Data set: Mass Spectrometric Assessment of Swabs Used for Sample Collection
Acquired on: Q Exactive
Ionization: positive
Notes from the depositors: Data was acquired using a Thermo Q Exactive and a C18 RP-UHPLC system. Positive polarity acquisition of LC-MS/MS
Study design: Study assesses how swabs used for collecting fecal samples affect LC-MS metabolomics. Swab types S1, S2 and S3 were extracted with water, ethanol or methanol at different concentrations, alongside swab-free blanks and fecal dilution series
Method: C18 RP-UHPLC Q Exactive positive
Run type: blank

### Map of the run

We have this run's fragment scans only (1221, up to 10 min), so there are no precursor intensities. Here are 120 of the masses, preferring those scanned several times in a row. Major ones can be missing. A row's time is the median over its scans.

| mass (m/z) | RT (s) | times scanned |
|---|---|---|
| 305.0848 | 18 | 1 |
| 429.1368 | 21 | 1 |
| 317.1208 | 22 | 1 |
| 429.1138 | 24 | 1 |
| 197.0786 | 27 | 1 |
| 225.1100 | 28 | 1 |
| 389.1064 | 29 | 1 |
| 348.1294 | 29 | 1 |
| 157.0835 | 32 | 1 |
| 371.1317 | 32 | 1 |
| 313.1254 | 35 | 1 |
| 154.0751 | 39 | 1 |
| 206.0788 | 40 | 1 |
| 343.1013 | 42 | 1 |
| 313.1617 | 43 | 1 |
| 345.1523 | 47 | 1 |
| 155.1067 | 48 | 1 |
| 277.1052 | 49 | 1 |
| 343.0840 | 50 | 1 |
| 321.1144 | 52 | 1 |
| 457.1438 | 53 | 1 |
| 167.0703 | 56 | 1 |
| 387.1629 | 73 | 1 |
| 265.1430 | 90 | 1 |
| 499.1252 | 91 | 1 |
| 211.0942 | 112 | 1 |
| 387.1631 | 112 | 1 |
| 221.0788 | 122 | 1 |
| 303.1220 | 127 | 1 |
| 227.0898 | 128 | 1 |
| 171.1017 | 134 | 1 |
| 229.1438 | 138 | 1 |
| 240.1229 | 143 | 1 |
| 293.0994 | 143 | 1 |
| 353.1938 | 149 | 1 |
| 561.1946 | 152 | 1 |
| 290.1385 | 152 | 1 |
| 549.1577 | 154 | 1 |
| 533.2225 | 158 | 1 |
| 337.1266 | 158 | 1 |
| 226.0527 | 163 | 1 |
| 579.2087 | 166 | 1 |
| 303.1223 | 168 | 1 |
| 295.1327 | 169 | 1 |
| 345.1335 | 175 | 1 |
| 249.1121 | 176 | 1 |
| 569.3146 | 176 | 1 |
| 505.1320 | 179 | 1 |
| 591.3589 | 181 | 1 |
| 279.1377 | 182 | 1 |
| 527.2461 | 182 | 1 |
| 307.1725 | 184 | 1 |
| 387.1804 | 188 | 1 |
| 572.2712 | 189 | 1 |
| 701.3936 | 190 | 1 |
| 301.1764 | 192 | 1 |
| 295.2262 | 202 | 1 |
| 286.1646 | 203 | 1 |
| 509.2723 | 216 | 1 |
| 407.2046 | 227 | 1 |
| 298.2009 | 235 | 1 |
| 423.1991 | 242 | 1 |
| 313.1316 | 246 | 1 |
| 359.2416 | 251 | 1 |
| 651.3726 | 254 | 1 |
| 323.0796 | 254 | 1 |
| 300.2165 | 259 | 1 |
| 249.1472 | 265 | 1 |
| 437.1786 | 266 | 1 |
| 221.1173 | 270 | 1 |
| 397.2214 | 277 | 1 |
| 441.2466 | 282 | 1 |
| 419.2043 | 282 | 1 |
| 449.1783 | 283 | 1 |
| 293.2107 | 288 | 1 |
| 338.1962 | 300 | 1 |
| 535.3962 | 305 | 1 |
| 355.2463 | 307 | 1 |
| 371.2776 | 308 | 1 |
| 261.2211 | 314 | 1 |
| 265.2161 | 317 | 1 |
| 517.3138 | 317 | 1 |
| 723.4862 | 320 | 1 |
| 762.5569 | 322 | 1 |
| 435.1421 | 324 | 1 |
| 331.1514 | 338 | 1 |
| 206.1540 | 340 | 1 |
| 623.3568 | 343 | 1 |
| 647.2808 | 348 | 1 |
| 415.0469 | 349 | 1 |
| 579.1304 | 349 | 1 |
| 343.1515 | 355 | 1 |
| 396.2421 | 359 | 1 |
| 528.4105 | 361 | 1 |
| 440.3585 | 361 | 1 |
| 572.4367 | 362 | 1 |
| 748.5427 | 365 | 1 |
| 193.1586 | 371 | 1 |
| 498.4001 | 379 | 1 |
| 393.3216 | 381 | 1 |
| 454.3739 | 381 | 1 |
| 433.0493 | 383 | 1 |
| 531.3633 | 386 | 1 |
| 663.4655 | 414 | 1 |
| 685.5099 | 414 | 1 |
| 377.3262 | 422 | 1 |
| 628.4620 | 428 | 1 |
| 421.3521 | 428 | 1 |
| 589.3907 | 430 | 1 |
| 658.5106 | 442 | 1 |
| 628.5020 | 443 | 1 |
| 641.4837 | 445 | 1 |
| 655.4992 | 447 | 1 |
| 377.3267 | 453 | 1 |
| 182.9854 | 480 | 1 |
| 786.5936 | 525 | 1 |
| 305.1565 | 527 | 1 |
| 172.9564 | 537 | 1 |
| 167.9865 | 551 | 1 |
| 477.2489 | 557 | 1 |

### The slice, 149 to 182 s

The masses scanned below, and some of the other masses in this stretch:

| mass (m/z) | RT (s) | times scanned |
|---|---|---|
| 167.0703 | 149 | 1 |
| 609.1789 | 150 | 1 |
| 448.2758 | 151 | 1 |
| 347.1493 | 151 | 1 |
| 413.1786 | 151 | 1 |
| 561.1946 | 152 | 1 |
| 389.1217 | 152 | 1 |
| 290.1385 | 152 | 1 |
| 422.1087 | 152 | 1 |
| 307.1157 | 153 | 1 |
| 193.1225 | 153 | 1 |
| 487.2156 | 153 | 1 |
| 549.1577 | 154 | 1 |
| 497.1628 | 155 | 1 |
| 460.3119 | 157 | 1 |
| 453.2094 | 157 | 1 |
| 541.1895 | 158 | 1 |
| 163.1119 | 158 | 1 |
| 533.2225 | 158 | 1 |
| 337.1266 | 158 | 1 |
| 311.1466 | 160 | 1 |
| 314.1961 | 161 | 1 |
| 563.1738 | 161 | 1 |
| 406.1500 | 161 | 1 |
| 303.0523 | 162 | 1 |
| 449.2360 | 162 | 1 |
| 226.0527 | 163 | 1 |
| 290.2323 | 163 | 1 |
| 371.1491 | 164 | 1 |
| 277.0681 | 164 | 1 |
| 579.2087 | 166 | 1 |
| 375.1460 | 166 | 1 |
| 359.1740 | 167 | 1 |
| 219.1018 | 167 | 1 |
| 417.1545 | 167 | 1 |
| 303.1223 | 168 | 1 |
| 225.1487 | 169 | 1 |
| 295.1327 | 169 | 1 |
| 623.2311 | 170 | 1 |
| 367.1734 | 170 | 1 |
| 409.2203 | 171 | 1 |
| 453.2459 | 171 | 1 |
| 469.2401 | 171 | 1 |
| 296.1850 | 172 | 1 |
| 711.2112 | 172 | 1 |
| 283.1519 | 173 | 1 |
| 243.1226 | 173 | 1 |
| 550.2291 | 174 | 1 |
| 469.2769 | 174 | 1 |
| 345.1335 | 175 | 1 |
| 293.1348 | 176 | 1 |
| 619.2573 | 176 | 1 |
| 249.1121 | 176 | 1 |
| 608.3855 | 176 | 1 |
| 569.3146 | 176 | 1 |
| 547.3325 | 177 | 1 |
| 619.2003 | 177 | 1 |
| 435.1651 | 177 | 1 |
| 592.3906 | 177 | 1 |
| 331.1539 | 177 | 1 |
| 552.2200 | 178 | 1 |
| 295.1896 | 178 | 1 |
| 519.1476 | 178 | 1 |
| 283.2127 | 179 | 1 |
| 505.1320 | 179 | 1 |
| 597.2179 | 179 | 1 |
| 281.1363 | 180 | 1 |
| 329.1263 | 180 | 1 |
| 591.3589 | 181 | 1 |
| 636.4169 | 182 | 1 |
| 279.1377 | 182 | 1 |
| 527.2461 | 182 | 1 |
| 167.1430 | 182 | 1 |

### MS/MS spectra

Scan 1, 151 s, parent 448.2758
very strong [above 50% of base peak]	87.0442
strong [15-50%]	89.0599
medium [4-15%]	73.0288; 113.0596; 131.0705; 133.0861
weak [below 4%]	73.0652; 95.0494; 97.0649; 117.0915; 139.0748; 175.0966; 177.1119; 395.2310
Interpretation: Best ion formula, uncertain: C18H42NO11+.
Fragment ions: 133.0861 = C6H13O3+; 131.0705 = C6H11O3+; 113.0596 = C6H9O2+; 89.0599 = C4H9O2+; 87.0442 = C4H7O2+; 73.0288 = C3H5O2+

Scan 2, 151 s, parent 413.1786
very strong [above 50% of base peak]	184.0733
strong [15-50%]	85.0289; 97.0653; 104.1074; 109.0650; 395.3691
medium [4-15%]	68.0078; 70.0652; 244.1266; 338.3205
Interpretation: Fragments with one fitting formula: 109.0650 C7H9O+, 104.1074 C5H14NO+, 97.0653 C6H9O+, 85.0289 C4H5O2+, 70.0652 C4H8N+. Possible markers: 104.1074 (choline).

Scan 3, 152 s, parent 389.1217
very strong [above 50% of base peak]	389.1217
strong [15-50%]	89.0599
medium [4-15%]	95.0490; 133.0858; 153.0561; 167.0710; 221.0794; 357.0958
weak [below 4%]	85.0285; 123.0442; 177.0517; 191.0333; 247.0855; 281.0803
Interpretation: Mass differences fit CH4O to 357.0958. Fragments with one fitting formula: 167.0710 C9H11O3+, 123.0442 C7H7O2+, 89.0599 C4H9O2+, 85.0285 C4H5O2+. Possible markers: 89.0599 (polyethylene glycol unit).

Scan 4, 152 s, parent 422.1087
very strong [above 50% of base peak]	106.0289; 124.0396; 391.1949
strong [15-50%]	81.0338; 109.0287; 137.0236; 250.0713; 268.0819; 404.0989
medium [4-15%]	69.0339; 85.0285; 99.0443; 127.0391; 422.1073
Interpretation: Likely formula C19H19NO10 ([M+H]+, ion C19H20NO10+).
Fragment ions: 422.1073 = precursor; 404.0989 = C19H18NO9+ (loss of H2O); 268.0819 = C12H14NO6+; 250.0713 = C12H12NO5+; 137.0236 = C7H5O3+; 127.0391 = C6H7O3+; 124.0396 = C6H6NO2+; 109.0287 = C6H5O2+; 106.0289 = C6H4NO+; 99.0443 = C5H7O2+; 85.0285 = C4H5O2+; 81.0338 = C5H5O+; 69.0339 = C4H5O+

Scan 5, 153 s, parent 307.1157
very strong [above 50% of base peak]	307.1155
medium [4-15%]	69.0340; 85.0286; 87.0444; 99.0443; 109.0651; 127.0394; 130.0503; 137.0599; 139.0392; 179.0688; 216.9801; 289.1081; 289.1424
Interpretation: Likely formula C14H20O6 ([M+Na]+, ion C14H20NaO6+). This scan alone may not settle the call.
Fragment ions: 307.1155 = precursor; 179.0688 = C8H12NaO3+; 139.0392 = C7H7O3+; 137.0599 = C8H9O2+; 127.0394 = C6H7O3+; 109.0651 = C7H9O+; 99.0443 = C5H7O2+; 87.0444 = C4H7O2+; 85.0286 = C4H5O2+; 69.0340 = C4H5O+

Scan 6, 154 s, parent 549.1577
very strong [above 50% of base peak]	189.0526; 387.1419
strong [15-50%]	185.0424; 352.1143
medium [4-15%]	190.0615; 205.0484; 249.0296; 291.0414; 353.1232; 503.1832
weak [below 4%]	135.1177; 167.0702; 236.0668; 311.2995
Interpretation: Best ion formula, uncertain: C24H30NaO13+. This scan alone may not settle the call.
Fragment ions: 387.1419 = C19H24NaO7+; 353.1232 = C17H21O8+; 205.0484 = C9H10NaO4+; 189.0526 = C9H10NaO3+; 185.0424 = C6H10NaO5+

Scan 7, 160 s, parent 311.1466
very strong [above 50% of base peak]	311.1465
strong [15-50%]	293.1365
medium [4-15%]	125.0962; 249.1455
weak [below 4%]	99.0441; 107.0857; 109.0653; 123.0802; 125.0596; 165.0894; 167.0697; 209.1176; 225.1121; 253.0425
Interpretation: Likely formula C14H24O6 ([M+Na]+, ion C14H24NaO6+).
Candidates for C14H24O6 [M+Na]+, with the chance of each: 3,10-dihydroxy-4,9-dimethyldodec-6-enedioic acid, CC(CC=CCC(C)C(O)CC(=O)O)C(O)CC(=O)O, p=0.26; other, p=0.74
Fragment ions: 311.1465 = precursor; 293.1365 = C14H22NaO5+ (loss of H2O); 249.1455 = C13H22NaO3+ (loss of CH2O3); 225.1121 = C12H17O4+; 209.1176 = C12H17O3+; 167.0697 = C9H11O3+; 165.0894 = C8H14NaO2+; 125.0962 = C8H13O+; 125.0596 = C7H9O2+; 123.0802 = C8H11O+; 109.0653 = C7H9O+; 107.0857 = C8H11+; 99.0441 = C5H7O2+

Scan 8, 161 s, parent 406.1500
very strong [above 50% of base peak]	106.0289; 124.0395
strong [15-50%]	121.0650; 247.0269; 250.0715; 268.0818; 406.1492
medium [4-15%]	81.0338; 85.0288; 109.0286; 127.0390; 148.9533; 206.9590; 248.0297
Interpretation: Likely formula C20H23NO8 ([M+H]+, ion C20H24NO8+). Likely class: Organooxygen compounds.
Candidates for C20H23NO8 [M+H]+, with the chance of each: O=C(OCC1OC(Oc2ccc(CCO)cc2)C(O)C(O)C1O)c1cccnc1 (in silico), p=0.16; O=C(OCC1OC(OCCc2ccc(O)cc2)C(O)C(O)C1O)c1cccnc1 (in silico), p=0.04; other, p=0.80
Fragment ions: 406.1492 = precursor; 268.0818 = C12H14NO6+; 250.0715 = C12H12NO5+; 127.0390 = C6H7O3+; 124.0395 = C6H6NO2+; 121.0650 = C8H9O+; 109.0286 = C6H5O2+; 106.0289 = C6H4NO+; 85.0288 = C4H5O2+; 81.0338 = C5H5O+

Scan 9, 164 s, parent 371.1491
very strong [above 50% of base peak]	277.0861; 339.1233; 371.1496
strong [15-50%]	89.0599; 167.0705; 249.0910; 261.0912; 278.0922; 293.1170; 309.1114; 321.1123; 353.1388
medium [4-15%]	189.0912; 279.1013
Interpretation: Best ion formula, uncertain: C21H23O6+.
Fragment ions: 371.1496 = precursor; 353.1388 = C21H21O5+ (loss of H2O); 339.1233 = C20H19O5+ (loss of CH4O); 321.1123 = C20H17O4+; 309.1114 = C19H17O4+ (loss of C2H6O2); 293.1170 = C19H17O3+ (loss of C2H6O3); 279.1013 = C18H15O3+ (loss of C3H8O3); 277.0861 = C18H13O3+; 261.0912 = C18H13O2+; 249.0910 = C17H13O2+; 189.0912 = C12H13O2+; 167.0705 = C9H11O3+

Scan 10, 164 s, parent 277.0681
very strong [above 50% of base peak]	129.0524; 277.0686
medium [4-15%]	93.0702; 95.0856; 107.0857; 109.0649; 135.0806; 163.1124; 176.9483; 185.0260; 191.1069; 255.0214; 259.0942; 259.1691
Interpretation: Likely formula C12H14O6 ([M+Na]+, ion C12H14NaO6+). Likely class: Benzene and substituted derivatives.
Fragment ions: 277.0686 = precursor; 135.0806 = C9H11O+; 129.0524 = C4H10NaO3+; 109.0649 = C7H9O+; 107.0857 = C8H11+; 95.0856 = C7H11+; 93.0702 = C7H9+

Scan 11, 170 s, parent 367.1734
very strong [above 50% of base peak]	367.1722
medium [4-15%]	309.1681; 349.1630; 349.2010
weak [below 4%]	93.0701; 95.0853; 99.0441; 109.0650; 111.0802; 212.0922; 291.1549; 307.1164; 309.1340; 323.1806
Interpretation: Mass differences fit H2O to 349.1630. Fragments with one fitting formula: 109.0650 C7H9O+, 99.0441 C5H7O2+, 95.0853 C7H11+, 93.0701 C7H9+.

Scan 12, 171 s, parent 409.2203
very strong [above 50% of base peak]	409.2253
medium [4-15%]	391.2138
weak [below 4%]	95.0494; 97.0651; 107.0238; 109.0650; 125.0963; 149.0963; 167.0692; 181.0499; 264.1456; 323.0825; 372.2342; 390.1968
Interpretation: Fragments with one fitting formula: 149.0963 C10H13O+, 125.0963 C8H13O+, 109.0650 C7H9O+, 97.0651 C6H9O+, 95.0494 C6H7O+.

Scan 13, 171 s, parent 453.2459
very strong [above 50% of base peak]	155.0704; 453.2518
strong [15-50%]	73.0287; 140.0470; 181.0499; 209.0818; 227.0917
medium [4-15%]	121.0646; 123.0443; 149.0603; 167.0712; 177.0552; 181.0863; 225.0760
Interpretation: Fragments with one fitting formula: 167.0712 C9H11O3+, 155.0704 C8H11O3+, 123.0443 C7H7O2+, 73.0287 C3H5O2+. Tentative formulas, best first: C24H37O8+, score 0.24.

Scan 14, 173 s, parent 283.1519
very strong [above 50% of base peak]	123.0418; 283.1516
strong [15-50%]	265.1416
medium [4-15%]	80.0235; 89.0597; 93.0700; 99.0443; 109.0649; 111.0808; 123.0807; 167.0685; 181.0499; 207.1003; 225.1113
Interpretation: Mass differences fit H2O to 265.1416. Fragments with one fitting formula: 111.0808 C7H11O+, 99.0443 C5H7O2+, 93.0700 C7H9+, 89.0597 C4H9O2+. Tentative formulas, best first: C13H24NaO5+, score 0.30.

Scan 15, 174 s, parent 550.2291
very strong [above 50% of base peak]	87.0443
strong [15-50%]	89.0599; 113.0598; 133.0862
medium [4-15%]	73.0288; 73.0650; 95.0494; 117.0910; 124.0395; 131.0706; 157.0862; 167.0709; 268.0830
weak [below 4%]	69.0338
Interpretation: The ion is C27H36NO11+.
Fragment ions: 268.0830 = C12H14NO6+; 167.0709 = C9H11O3+; 157.0862 = C8H13O3+; 133.0862 = C6H13O3+; 131.0706 = C6H11O3+; 124.0395 = C6H6NO2+; 117.0910 = C6H13O2+; 113.0598 = C6H9O2+; 95.0494 = C6H7O+; 89.0599 = C4H9O2+; 87.0443 = C4H7O2+; 73.0650 = C4H9O+; 73.0288 = C3H5O2+

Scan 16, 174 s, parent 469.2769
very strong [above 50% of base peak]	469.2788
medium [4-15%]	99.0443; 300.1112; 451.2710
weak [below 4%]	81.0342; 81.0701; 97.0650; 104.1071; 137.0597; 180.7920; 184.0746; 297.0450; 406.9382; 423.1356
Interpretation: Fragments with one fitting formula: 104.1071 C5H14NO+, 99.0443 C5H7O2+, 97.0650 C6H9O+, 81.0701 C6H9+, 81.0342 C5H5O+. Possible markers: 104.1071 (choline).

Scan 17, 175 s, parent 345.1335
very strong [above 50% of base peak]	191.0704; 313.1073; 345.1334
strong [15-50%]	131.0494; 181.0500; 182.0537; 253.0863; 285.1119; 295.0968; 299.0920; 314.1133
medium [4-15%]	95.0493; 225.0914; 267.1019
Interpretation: Best ion formula, uncertain: C19H21O6+.
Fragment ions: 345.1334 = precursor; 313.1073 = C18H17O5+ (loss of CH4O); 299.0920 = C17H15O5+ (loss of C2H6O); 295.0968 = C18H15O4+; 285.1119 = C17H17O4+ (loss of C2H4O2); 267.1019 = C17H15O3+ (loss of C2H6O3); 253.0863 = C16H13O3+ (loss of C3H8O3); 225.0914 = C15H13O2+; 191.0704 = C11H11O3+; 181.0500 = C9H9O4+; 131.0494 = C9H7O+; 95.0493 = C6H7O+

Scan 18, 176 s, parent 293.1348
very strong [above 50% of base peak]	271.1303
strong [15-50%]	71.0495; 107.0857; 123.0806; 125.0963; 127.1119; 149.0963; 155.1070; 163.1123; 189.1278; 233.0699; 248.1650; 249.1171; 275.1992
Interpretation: Fragments with one fitting formula: 163.1123 C11H15O+, 155.1070 C9H15O2+, 149.0963 C10H13O+, 127.1119 C8H15O+, 125.0963 C8H13O+, 123.0806 C8H11O+, 107.0857 C8H11+, 71.0495 C4H7O+.

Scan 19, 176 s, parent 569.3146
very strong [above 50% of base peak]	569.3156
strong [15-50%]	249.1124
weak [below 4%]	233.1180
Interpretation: [M+Na]+ of C24H50O13, probably dodecaethylene glycol, OCCOCCOCCOCCOCCOCCOCCOCCOCCOCCOCCOCCO. Likely class: Organooxygen compounds. This ion alone may not settle the call.
Fragment ions: 569.3156 = precursor; 249.1124 = C14H17O4+

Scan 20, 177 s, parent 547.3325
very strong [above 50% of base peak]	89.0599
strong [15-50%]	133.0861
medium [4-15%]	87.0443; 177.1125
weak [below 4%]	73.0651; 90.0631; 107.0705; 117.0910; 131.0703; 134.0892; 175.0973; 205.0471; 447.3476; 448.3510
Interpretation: Appears at about the same time as scan 19, and together they fit one molecule, C24H50O13, as [M+Na]+ there and [M+H]+ here. Likely dodecaethylene glycol, OCCOCCOCCOCCOCCOCCOCCOCCOCCOCCOCCOCCO or a close isomer (C24H50O13, [M+H]+). Likely class: Organooxygen compounds.
Candidates for C24H50O13 [M+H]+, with the chance of each: dodecaethylene glycol, OCCOCCOCCOCCOCCOCCOCCOCCOCCOCCOCCOCCO, p=0.42; other, p=0.58
Fragment ions: 177.1125 = C8H17O4+; 133.0861 = C6H13O3+; 89.0599 = C4H9O2+; 87.0443 = C4H7O2+

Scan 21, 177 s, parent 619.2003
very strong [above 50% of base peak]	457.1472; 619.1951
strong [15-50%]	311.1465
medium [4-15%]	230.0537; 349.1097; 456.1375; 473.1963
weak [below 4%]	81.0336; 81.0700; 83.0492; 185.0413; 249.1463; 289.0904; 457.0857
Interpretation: Mass differences fit C6H10O5 to 457.1472. Fragments with one fitting formula: 83.0492 C5H7O+, 81.0336 C5H5O+.

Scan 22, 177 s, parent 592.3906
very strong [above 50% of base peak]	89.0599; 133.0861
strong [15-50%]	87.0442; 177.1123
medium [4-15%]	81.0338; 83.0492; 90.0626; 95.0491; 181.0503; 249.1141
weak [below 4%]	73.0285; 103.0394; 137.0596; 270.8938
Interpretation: Likely formula C26H54O13 ([M+NH4]+, ion C26H58NO13+). Likely class: Organooxygen compounds.
Fragment ions: 181.0503 = C9H9O4+; 177.1123 = C8H17O4+; 133.0861 = C6H13O3+; 95.0491 = C6H7O+; 89.0599 = C4H9O2+; 87.0442 = C4H7O2+; 83.0492 = C5H7O+; 81.0338 = C5H5O+

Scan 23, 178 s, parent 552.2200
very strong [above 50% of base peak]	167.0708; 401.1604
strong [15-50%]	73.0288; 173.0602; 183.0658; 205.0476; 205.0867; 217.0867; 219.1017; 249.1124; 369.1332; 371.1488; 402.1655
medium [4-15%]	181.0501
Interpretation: Fragments with one fitting formula: 73.0288 C3H5O2+. Tentative formulas, best first: C23H39NO12P+, score 0.41; C28H35NNaO9+, score 0.11.

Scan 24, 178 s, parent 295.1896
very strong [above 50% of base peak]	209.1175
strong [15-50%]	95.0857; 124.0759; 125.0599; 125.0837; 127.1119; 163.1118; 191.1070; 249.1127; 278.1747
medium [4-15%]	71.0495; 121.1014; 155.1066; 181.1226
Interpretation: Likely formula C17H26O4 ([M+H]+, ion C17H27O4+).
Fragment ions: 209.1175 = C12H17O3+ (loss of C5H10O); 191.1070 = C12H15O2+; 181.1226 = C11H17O2+; 163.1118 = C11H15O+; 155.1066 = C9H15O2+; 127.1119 = C8H15O+; 125.0599 = C7H9O2+; 121.1014 = C9H13+; 95.0857 = C7H11+; 71.0495 = C4H7O+

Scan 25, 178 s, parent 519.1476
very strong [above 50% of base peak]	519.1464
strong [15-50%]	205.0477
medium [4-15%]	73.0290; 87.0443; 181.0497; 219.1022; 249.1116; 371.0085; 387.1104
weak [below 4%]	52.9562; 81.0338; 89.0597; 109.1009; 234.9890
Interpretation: Best ion formula, uncertain: C23H28NaO12+.
Fragment ions: 519.1464 = precursor; 249.1116 = C14H17O4+; 219.1022 = C13H15O3+; 205.0477 = C9H10NaO4+; 181.0497 = C9H9O4+; 109.1009 = C8H13+; 89.0597 = C4H9O2+; 87.0443 = C4H7O2+; 81.0338 = C5H5O+; 73.0290 = C3H5O2+

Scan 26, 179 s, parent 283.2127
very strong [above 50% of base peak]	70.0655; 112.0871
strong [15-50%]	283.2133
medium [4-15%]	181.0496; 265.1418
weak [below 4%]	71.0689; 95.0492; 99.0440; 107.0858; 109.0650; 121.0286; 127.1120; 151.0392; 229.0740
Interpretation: Fragments with one fitting formula: 112.0871 C5H10N3+, 70.0655 C4H8N+. Possible markers: 70.0655 (proline immonium). Tentative formulas, best first: C14H27N4O2+, score 0.25.

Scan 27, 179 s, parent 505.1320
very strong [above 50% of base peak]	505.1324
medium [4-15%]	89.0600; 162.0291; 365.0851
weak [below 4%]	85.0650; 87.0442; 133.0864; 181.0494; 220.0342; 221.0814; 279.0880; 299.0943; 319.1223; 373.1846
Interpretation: Likely formula C22H26O12 ([M+Na]+, ion C22H26NaO12+).
Candidates for C22H26O12 [M+Na]+, with the chance of each: 4-Hydroxy-2-methoxyphenol 1-O-(6-O-syringoyl)glucoside, COc1cc(O)ccc1OC1OC(COC(=O)c2cc(OC)c(O)c(OC)c2)C(O)C(O)C1O, p=0.35; COc1cc(OC2OC(COC(=O)c3cc(OC)c(O)c(OC)c3)C(O)C(O)C2O)ccc1O, p=0.17; other, p=0.48
Fragment ions: 505.1324 = precursor; 365.0851 = C15H18NaO9+; 279.0880 = C14H15O6+; 221.0814 = C12H13O4+; 220.0342 = C9H9NaO5+•; 181.0494 = C9H9O4+; 162.0291 = C7H7NaO3+•; 133.0864 = C6H13O3+; 89.0600 = C4H9O2+; 87.0442 = C4H7O2+; 85.0650 = C5H9O+

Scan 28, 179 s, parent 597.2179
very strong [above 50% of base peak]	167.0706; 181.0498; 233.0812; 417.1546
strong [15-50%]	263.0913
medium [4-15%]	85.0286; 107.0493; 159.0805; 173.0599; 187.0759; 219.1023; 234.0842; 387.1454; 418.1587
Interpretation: [M+H]+ of C28H36O14; a weak lead is COc1cc(C(=O)C2COC(c3cc(OC)c(OC4OC(CO)C(O)C(O)C4O)c(OC)c3)C2CO)cc(OC)c1O or something close to it. Likely class: Lignan glycosides.
Fragment ions: 417.1546 = C22H25O8+; 387.1454 = C21H23O7+; 263.0913 = C14H15O5+; 233.0812 = C13H13O4+; 219.1023 = C13H15O3+; 187.0759 = C12H11O2+; 181.0498 = C9H9O4+; 173.0599 = C11H9O2+; 167.0706 = C9H11O3+; 159.0805 = C11H11O+; 107.0493 = C7H7O+; 85.0286 = C4H5O2+

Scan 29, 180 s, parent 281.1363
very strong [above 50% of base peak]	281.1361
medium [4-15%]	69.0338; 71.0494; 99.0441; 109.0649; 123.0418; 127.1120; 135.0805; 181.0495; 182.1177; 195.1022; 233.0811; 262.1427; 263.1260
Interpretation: Mass differences fit H2O to 263.1260. Fragments with one fitting formula: 127.1120 C8H15O+, 109.0649 C7H9O+, 99.0441 C5H7O2+, 71.0494 C4H7O+, 69.0338 C4H5O+.

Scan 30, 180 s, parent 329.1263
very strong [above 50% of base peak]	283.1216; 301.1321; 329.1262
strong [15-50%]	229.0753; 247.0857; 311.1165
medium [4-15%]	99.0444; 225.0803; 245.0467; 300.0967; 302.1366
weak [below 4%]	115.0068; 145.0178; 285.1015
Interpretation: Reads as metal adduct ion.

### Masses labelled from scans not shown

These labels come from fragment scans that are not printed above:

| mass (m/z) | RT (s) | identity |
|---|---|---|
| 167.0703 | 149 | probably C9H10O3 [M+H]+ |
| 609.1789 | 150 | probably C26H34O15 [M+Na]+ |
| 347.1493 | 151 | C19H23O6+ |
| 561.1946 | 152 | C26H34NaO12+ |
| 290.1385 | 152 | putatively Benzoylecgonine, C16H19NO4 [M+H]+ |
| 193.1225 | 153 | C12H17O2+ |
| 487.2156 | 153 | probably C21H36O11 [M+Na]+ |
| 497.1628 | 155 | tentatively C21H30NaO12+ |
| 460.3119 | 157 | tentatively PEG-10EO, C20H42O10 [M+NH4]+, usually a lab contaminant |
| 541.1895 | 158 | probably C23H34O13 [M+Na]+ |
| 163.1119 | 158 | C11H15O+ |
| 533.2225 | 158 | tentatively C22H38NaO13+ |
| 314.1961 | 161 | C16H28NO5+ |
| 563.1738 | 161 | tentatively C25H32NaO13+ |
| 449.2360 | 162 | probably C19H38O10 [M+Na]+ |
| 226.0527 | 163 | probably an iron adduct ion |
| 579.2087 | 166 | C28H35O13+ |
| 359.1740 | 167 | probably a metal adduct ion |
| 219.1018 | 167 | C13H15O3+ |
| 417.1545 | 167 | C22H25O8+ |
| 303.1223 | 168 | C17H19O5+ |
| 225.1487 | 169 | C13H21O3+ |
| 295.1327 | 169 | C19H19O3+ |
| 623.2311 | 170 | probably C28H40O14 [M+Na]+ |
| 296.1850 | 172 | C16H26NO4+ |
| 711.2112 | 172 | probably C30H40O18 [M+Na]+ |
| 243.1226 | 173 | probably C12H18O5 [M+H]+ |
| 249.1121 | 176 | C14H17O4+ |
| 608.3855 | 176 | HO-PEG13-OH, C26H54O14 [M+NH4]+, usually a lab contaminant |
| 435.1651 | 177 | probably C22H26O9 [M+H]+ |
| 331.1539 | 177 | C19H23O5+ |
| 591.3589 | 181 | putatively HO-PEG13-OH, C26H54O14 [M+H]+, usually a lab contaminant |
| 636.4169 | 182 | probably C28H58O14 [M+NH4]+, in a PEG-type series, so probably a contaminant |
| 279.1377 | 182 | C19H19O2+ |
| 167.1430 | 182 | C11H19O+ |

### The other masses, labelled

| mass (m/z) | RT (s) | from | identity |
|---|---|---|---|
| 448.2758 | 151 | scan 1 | tentatively C18H42NO11+ |
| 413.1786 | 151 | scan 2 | unknown |
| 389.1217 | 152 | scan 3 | unknown |
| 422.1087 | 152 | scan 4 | probably C19H19NO10 [M+H]+ |
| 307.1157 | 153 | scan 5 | probably C14H20O6 [M+Na]+ |
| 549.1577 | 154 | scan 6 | tentatively C24H30NaO13+ |
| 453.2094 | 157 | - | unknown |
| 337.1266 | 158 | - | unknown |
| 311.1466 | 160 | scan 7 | probably C14H24O6 [M+Na]+ |
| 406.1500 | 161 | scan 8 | probably C20H23NO8 [M+H]+ |
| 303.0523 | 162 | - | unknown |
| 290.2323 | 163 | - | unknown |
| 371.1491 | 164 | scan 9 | tentatively C21H23O6+ |
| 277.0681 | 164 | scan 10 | probably C12H14O6 [M+Na]+ |
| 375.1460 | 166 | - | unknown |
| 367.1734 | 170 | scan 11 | unknown |
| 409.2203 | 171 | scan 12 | unknown |
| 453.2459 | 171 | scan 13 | unknown |
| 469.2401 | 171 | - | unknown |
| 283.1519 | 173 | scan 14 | unknown |
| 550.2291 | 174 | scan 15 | C27H36NO11+ |
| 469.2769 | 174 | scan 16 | unknown |
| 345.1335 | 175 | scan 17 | tentatively C19H21O6+ |
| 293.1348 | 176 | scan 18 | unknown |
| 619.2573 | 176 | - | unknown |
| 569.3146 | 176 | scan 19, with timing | probably [M+Na]+ of the molecule that gives 547.3325 (likely dodecaethylene glycol or an isomer), usually a lab contaminant |
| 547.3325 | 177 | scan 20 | likely dodecaethylene glycol or an isomer, C24H50O13 [M+H]+, usually a lab contaminant |
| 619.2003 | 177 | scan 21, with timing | probably [M+Na]+ of the molecule that gives 597.2179 (C28H36O14) |
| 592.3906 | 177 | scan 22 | probably C26H54O13 [M+NH4]+, in a PEG-type series, so probably a contaminant |
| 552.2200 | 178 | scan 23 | unknown |
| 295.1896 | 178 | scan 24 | probably C17H26O4 [M+H]+ |
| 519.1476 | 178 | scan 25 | tentatively C23H28NaO12+ |
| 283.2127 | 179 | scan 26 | unknown |
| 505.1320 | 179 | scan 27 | probably C22H26O12 [M+Na]+ |
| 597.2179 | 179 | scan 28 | tentatively COc1cc(C(=O)C2COC(c3cc(OC)c(OC4OC(CO)C(O)C(O)C4O)c(OC)c3)C2CO)cc(OC)c1O or an isomer, C28H36O14 [M+H]+ |
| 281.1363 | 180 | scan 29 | unknown |
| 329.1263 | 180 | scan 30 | probably a metal adduct ion |
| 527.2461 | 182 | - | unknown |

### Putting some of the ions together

- At 177 s, 2 masses probably come from one molecule, likely dodecaethylene glycol or an isomer (C24H50O13), usually a lab contaminant: 547.3325 [M+H]+ and 569.3146 [M+Na]+.
- At 179 s, 2 masses probably come from one molecule, tentatively COc1cc(C(=O)C2COC(c3cc(OC)c(OC4OC(CO)C(O)C(O)C4O)c(OC)c3)C2CO)cc(OC)c1O or an isomer (C28H36O14): 597.2179 [M+H]+ and 619.2003 [M+Na]+.